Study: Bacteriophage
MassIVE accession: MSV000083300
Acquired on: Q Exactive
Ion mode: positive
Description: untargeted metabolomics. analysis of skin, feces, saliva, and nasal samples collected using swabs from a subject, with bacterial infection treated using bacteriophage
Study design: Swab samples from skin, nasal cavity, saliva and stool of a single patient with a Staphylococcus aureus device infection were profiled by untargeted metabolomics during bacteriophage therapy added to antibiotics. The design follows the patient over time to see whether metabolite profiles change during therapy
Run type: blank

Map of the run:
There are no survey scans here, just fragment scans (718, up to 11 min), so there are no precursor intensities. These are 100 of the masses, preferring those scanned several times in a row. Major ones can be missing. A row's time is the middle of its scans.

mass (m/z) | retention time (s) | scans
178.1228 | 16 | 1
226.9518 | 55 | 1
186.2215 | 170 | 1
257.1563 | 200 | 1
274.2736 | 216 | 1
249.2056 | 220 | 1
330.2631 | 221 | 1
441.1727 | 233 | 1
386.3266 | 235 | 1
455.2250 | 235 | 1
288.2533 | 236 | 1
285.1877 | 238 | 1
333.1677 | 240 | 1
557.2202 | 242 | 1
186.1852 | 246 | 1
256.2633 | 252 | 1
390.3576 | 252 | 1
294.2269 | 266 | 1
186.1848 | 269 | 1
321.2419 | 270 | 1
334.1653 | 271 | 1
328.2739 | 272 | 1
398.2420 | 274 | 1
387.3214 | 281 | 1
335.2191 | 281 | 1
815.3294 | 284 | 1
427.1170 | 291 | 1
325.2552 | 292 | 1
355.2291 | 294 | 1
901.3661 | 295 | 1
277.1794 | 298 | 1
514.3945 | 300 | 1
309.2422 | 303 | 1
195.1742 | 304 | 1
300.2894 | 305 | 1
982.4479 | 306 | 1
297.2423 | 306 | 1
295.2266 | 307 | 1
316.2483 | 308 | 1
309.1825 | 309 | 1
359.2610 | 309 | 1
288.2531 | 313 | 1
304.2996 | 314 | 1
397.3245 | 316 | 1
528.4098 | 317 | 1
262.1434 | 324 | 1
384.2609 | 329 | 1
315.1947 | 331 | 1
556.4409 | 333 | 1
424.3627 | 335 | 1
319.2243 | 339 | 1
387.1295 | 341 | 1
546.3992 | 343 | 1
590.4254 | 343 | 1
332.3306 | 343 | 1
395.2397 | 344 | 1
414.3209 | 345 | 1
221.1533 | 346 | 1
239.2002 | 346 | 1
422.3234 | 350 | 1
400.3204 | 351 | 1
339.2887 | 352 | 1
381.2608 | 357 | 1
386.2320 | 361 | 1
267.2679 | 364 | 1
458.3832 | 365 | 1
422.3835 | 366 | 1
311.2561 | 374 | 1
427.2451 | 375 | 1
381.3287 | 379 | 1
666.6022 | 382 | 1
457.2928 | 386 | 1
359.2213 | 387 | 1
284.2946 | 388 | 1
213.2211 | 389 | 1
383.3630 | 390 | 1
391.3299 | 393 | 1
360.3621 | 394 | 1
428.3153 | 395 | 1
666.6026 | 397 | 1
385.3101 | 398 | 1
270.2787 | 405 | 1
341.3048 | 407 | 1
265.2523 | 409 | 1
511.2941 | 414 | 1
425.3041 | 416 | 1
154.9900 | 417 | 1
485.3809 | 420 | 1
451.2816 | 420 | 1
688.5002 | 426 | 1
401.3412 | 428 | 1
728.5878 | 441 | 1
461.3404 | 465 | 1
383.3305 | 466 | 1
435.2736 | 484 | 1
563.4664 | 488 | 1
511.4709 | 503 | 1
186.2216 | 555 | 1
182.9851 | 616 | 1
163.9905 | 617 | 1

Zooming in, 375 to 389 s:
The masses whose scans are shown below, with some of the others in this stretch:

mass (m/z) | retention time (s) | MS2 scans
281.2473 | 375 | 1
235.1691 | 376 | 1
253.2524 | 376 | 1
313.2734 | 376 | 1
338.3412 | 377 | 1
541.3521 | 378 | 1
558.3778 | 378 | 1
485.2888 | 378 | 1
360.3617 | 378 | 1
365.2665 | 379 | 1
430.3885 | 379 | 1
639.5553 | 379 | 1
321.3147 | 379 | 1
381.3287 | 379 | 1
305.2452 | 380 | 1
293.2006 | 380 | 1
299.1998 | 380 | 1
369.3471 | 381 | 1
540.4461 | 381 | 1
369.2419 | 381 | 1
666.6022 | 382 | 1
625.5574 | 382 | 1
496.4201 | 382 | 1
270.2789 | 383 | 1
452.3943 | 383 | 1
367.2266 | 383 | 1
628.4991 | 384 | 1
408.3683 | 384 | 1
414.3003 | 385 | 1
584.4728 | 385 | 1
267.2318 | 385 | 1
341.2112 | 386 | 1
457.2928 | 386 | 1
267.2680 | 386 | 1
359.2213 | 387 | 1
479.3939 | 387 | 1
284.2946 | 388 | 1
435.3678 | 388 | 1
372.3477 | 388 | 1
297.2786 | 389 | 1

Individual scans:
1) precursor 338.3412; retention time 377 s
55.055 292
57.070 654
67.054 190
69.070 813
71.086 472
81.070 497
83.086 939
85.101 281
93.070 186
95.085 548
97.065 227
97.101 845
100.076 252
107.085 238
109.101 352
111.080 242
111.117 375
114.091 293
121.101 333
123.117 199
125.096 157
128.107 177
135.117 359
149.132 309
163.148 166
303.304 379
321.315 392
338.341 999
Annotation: Ion C22H44NO+, likely [M+H]+ of C22H43NO; structure open. Estimated probability 0.95. Class: Fatty Acyls.
Assigned peaks:
- 338.341: precursor
- 321.315: C22H41O+ (loss of NH3)
- 303.304: C22H39+ (loss of H2O + NH3)
- 163.148: C12H19+
- 149.132: C11H17+
- 135.117: C10H15+
- 128.107: C7H14NO+
- 125.096: C8H13O+
- 123.117: C9H15+
- 121.101: C9H13+
- 114.091: C6H12NO+
- 111.117: C8H15+
- 111.080: C7H11O+
- 109.101: C8H13+
- 107.085: C8H11+
- 100.076: C5H10NO+
- 97.101: C7H13+
- 97.065: C6H9O+
- 95.085: C7H11+
- 93.070: C7H9+
- 85.101: C6H13+
- 83.086: C6H11+
- 81.070: C6H9+
- 71.086: C5H11+
- 69.070: C5H9+
- 67.054: C5H7+
- 57.070: C4H9+
- 55.055: C4H7+

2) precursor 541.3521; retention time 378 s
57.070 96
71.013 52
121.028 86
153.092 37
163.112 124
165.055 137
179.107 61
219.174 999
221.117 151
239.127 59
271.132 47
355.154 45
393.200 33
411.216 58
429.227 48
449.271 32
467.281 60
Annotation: Best ion formula, uncertain: C33H49O6+. Estimated probability 0.86.
Assigned peaks:
- 467.281: C29H39O5+ (loss of C4H10O)
- 429.227: C25H33O6+
- 411.216: C25H31O5+
- 355.154: C21H23O5+
- 271.132: C17H19O3+
- 239.127: C13H19O4+
- 221.117: C13H17O3+
- 219.174: C15H23O+
- 179.107: C11H15O2+
- 165.055: C9H9O3+
- 163.112: C11H15O+
- 121.028: C7H5O2+
- 71.013: C3H3O2+
- 57.070: C4H9+

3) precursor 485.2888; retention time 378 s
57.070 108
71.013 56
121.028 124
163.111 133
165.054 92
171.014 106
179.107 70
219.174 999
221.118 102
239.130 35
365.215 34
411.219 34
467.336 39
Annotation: Best ion formula, uncertain: C29H41O6+. Estimated probability 0.61.
Assigned peaks:
- 221.118: C13H17O3+
- 219.174: C15H23O+
- 179.107: C11H15O2+
- 165.054: C9H9O3+
- 163.111: C11H15O+
- 121.028: C7H5O2+
- 71.013: C3H3O2+
- 57.070: C4H9+

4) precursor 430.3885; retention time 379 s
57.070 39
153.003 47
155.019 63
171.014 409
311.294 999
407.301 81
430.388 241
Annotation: Best ion formula, uncertain: C25H52NO4+. Estimated probability 0.78.
Assigned peaks:
- 430.388: precursor
- 311.294: C20H39O2+

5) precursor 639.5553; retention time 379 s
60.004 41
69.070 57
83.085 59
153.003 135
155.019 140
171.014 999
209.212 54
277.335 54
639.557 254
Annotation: Fragments with one fitting formula: 83.085 C6H11+, 69.070 C5H9+. Formula: undetermined. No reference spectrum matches.

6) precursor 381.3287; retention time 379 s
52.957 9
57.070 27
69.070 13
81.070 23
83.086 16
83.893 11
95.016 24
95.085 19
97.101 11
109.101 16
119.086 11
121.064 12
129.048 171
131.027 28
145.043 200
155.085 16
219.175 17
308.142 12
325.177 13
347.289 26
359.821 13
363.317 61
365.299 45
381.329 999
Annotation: Fragments with one fitting formula: 155.085 C12H11+, 121.064 C8H9O+, 119.086 C9H11+, 109.101 C8H13+, 97.101 C7H13+, 95.085 C7H11+, 83.086 C6H11+, 81.070 C6H9+, 69.070 C5H9+, 57.070 C4H9+. Formula: undetermined. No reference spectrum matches.

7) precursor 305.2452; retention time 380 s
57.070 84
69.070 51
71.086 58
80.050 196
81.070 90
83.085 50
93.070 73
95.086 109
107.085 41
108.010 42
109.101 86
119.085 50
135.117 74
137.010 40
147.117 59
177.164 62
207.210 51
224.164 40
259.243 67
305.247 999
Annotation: Fragments with one fitting formula: 109.101 C8H13+, 107.085 C8H11+, 95.086 C7H11+, 93.070 C7H9+, 83.085 C6H11+, 81.070 C6H9+, 80.050 C5H6N+, 71.086 C5H11+, 69.070 C5H9+, 57.070 C4H9+. Formula: undetermined. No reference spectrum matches.

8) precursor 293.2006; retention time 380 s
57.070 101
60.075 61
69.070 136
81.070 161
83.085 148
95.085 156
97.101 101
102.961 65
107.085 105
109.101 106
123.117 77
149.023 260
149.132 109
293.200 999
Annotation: Fragments with one fitting formula: 149.132 C11H17+, 109.101 C8H13+, 107.085 C8H11+, 97.101 C7H13+, 95.085 C7H11+, 83.085 C6H11+, 81.070 C6H9+, 69.070 C5H9+, 57.070 C4H9+. Formula: undetermined. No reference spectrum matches.

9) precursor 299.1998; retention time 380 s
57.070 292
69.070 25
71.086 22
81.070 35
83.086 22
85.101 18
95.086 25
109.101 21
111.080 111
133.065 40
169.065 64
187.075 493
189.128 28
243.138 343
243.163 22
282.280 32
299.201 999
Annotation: Ion C20H27O2+, likely [M+H]+ of C20H26O2; structure open. Estimated probability 0.89.
Assigned peaks:
- 299.201: precursor
- 243.138: C16H19O2+ (loss of C4H8)
- 189.128: C13H17O+
- 187.075: C12H11O2+
- 169.065: C12H9O+
- 133.065: C9H9O+
- 111.080: C7H11O+
- 109.101: C8H13+
- 95.086: C7H11+
- 83.086: C6H11+
- 81.070: C6H9+
- 71.086: C5H11+
- 69.070: C5H9+
- 57.070: C4H9+

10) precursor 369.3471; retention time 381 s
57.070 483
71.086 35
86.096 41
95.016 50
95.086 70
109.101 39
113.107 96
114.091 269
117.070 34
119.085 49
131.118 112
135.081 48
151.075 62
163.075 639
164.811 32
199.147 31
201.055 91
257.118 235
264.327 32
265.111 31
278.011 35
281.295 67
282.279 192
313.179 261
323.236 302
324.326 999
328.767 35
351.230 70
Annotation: Best ion formula, uncertain: C22H45N2O2+. Estimated probability 0.59.
Assigned peaks:
- 324.326: C21H42NO+ (loss of CH3NO)
- 282.279: C18H36NO+ (loss of C4H9NO)
- 281.295: C18H37N2+ (loss of C4H8O2)
- 151.075: C9H11O2+
- 135.081: C9H11O+
- 131.118: C6H15N2O+
- 119.085: C9H11+
- 114.091: C6H12NO+
- 113.107: C6H13N2+
- 95.086: C7H11+
- 86.096: C5H12N+
- 57.070: C4H9+

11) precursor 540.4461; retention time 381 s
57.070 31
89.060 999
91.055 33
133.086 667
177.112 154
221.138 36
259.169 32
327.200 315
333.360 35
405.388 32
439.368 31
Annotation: Tentatively CCCCCCCCCCCCCCOCCOCCOCCOCCOCCOCCOCCO or a related isomer (C28H58O8, [M+NH4]+). Estimated probability 0.60.

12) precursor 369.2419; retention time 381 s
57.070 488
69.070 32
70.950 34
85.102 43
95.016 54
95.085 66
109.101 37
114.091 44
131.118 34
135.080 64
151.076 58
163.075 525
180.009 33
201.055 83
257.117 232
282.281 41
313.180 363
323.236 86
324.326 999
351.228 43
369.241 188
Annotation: Best ion formula, uncertain: C24H33O3+. Estimated probability 0.79.
Candidates for C24H32O3 [M+H]+, with the chance of each:
- 16% COc1cc(C=Cc2cc(C(C)(C)C)c(O)c(C(C)(C)C)c2)cc(OC)c1
- 7% COc1ccc(C=Cc2cc(C(C)(C)C)c(O)c(C(C)(C)C)c2)cc1OC
- 77% other
Assigned peaks:
- 369.241: precursor
- 323.236: C23H31O+ (loss of CH2O2)
- 313.180: C20H25O3+ (loss of C4H8)
- 257.117: C16H17O3+
- 201.055: C12H9O3+
- 163.075: C10H11O2+
- 151.076: C9H11O2+
- 135.080: C9H11O+
- 95.085: C7H11+
- 85.102: C6H13+
- 57.070: C4H9+

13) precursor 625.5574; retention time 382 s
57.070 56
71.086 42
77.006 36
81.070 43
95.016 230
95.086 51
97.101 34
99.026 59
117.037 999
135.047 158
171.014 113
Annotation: Fragments with one fitting formula: 95.086 C7H11+, 57.070 C4H9+. Formula candidates: C39H77O3S+, score 0.22. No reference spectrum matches.

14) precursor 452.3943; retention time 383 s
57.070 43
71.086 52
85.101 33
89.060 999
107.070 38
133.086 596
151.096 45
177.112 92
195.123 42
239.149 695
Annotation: Likely CCCCCCCCCCCCCCOCCOCCOCCOCCOCCO or a close isomer (C24H50O6, [M+NH4]+). Estimated probability 0.75.
Assigned peaks:
- 239.149: C10H23O6+
- 195.123: C8H19O5+
- 151.096: C6H15O4+
- 71.086: C5H11+
- 57.070: C4H9+

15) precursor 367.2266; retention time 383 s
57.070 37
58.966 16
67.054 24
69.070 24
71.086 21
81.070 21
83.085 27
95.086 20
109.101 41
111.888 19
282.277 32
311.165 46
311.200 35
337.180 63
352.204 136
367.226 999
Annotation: Ion C24H31O3+, likely [M+H]+ of C24H30O3; structure open. Estimated probability 0.80.
Assigned peaks:
- 367.226: precursor
- 352.204: C23H28O3+•
- 337.180: C22H25O3+ (loss of C2H6)
- 311.200: C21H27O2+ (loss of C3H4O)
- 109.101: C8H13+
- 95.086: C7H11+
- 83.085: C6H11+
- 81.070: C6H9+
- 71.086: C5H11+
- 69.070: C5H9+
- 67.054: C5H7+
- 57.070: C4H9+

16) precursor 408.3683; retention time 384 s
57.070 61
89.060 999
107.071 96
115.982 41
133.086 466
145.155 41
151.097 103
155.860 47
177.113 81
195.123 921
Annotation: Tentatively 2-[2-[2-(2-tetradecoxyethoxy)ethoxy]ethoxy]ethanol, CCCCCCCCCCCCCCOCCOCCOCCOCCO or a related isomer (C22H46O5, [M+NH4]+). Estimated probability 0.64.
Assigned peaks:
- 195.123: C8H19O5+
- 151.097: C6H15O4+
- 107.071: C4H11O3+
- 57.070: C4H9+

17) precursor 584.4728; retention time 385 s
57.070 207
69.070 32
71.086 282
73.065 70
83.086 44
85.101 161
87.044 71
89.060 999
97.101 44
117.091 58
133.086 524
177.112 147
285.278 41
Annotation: Tentatively CCCCCCCCCCCCCCOCCOCCOCCOCCOCCOCCOCCOCCO or a related isomer (C30H62O9, [M+NH4]+). Estimated probability 0.61.
Assigned peaks:
- 285.278: C18H37O2+
- 177.112: C8H17O4+
- 133.086: C6H13O3+
- 117.091: C6H13O2+
- 97.101: C7H13+
- 89.060: C4H9O2+
- 87.044: C4H7O2+
- 85.101: C6H13+
- 83.086: C6H11+
- 73.065: C4H9O+
- 71.086: C5H11+
- 57.070: C4H9+

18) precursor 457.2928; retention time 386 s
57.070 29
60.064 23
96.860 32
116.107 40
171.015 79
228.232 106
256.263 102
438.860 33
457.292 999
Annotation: Fragments with one fitting formula: 116.107 C6H14NO+, 57.070 C4H9+. Formula: undetermined. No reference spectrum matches.

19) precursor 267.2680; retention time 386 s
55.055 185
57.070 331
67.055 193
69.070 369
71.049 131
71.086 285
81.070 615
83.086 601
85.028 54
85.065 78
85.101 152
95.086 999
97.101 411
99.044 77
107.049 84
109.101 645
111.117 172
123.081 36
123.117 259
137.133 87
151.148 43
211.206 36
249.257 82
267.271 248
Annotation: A weak lead: FOH 18:2, C18H34O, [M+H]+. Estimated probability 0.53.
Assigned peaks:
- 267.271: precursor
- 249.257: C18H33+ (loss of H2O)
- 151.148: C11H19+
- 137.133: C10H17+
- 123.117: C9H15+
- 111.117: C8H15+
- 109.101: C8H13+
- 97.101: C7H13+
- 95.086: C7H11+
- 85.101: C6H13+
- 85.065: C5H9O+
- 83.086: C6H11+
- 81.070: C6H9+
- 71.086: C5H11+
- 71.049: C4H7O+
- 69.070: C5H9+
- 67.055: C5H7+
- 57.070: C4H9+
- 55.055: C4H7+

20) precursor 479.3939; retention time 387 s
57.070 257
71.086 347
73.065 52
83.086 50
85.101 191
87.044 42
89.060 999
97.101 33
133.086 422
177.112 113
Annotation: Tentatively 3,6,9,12,15,18-Hexaoxadotriacontan-1-ol, CCCCCCCCCCCCCCOCCOCCOCCOCCOCCOCCO or a related isomer (C26H54O7, [M+H]+). Estimated probability 0.67.
Assigned peaks:
- 87.044: C4H7O2+
- 85.101: C6H13+
- 83.086: C6H11+
- 73.065: C4H9O+
- 71.086: C5H11+
- 57.070: C4H9+

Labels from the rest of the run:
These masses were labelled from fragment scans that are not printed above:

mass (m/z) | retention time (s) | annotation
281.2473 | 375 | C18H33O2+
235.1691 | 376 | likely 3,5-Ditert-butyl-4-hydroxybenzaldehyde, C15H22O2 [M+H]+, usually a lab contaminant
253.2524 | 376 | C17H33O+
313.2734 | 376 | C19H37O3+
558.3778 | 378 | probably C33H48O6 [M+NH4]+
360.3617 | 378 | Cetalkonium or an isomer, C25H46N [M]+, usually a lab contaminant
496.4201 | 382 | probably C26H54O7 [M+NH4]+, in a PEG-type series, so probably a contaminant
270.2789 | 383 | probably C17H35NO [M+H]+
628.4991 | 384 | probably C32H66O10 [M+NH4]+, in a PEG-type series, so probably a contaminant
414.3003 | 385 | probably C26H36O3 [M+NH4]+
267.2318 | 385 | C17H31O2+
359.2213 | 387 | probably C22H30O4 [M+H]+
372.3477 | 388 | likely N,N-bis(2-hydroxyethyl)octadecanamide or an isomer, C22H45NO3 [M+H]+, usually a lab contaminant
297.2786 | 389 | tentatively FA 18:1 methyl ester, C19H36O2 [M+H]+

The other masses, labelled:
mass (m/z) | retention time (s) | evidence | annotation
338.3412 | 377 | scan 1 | probably C22H43NO [M+H]+
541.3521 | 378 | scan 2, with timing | probably [M+H]+ of the molecule that gives 558.3778 (C33H48O6)
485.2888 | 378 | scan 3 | tentatively C29H41O6+
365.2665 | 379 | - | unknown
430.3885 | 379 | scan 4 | tentatively C25H52NO4+
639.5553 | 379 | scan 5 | unknown
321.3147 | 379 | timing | probably [M+H-NH3]+ of the molecule that gives 338.3412 (C22H43NO)
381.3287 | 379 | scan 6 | unknown
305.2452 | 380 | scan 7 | unknown
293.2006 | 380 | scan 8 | unknown
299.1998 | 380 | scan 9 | probably C20H26O2 [M+H]+
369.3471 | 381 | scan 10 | tentatively C22H45N2O2+
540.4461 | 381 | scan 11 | tentatively CCCCCCCCCCCCCCOCCOCCOCCOCCOCCOCCOCCO or an isomer, C28H58O8 [M+NH4]+, usually a lab contaminant
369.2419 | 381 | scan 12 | tentatively C24H33O3+
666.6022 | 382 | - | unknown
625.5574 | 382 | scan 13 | unknown
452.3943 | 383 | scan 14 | likely CCCCCCCCCCCCCCOCCOCCOCCOCCOCCO or an isomer, C24H50O6 [M+NH4]+, usually a lab contaminant
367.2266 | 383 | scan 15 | probably C24H30O3 [M+H]+
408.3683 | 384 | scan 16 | tentatively 2-[2-[2-(2-tetradecoxyethoxy)ethoxy]ethoxy]ethanol or an isomer, C22H46O5 [M+NH4]+, usually a lab contaminant
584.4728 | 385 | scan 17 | tentatively CCCCCCCCCCCCCCOCCOCCOCCOCCOCCOCCOCCOCCO or an isomer, C30H62O9 [M+NH4]+, usually a lab contaminant
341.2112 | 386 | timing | probably [M+H-H2O]+ of the molecule that gives 359.2213 (C22H30O4)
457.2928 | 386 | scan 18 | unknown
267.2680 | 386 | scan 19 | tentatively FOH 18:2, C18H34O [M+H]+
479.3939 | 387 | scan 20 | tentatively 3,6,9,12,15,18-Hexaoxadotriacontan-1-ol or an isomer, C26H54O7 [M+H]+, usually a lab contaminant
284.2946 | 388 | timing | probably [M+NH4]+ of the molecule that gives 267.2680 (tentatively FOH 18:2)
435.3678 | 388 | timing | probably [M+H]+ of the molecule that gives 452.3943 (likely CCCCCCCCCCCCCCOCCOCCOCCOCCOCCO or an isomer), usually a lab contaminant

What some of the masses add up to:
- At 377 s, 2 masses probably come from one molecule, C22H43NO: 338.3412 [M+H]+ and 321.3147 [M+H-NH3]+.
- At 378 s, 2 masses probably come from one molecule, C33H48O6: 558.3778 [M+NH4]+ and 541.3521 [M+H]+.
- At 383 s, 2 masses probably come from one molecule, likely CCCCCCCCCCCCCCOCCOCCOCCOCCOCCO or an isomer (C24H50O6), usually a lab contaminant: 452.3943 [M+NH4]+ and 435.3678 [M+H]+.
- At 386 s, 2 masses probably come from one molecule, tentatively FOH 18:2 (C18H34O): 267.2680 [M+H]+ and 284.2946 [M+NH4]+.
- At 387 s, 2 masses probably come from one molecule, C22H30O4: 359.2213 [M+H]+ and 341.2112 [M+H-H2O]+.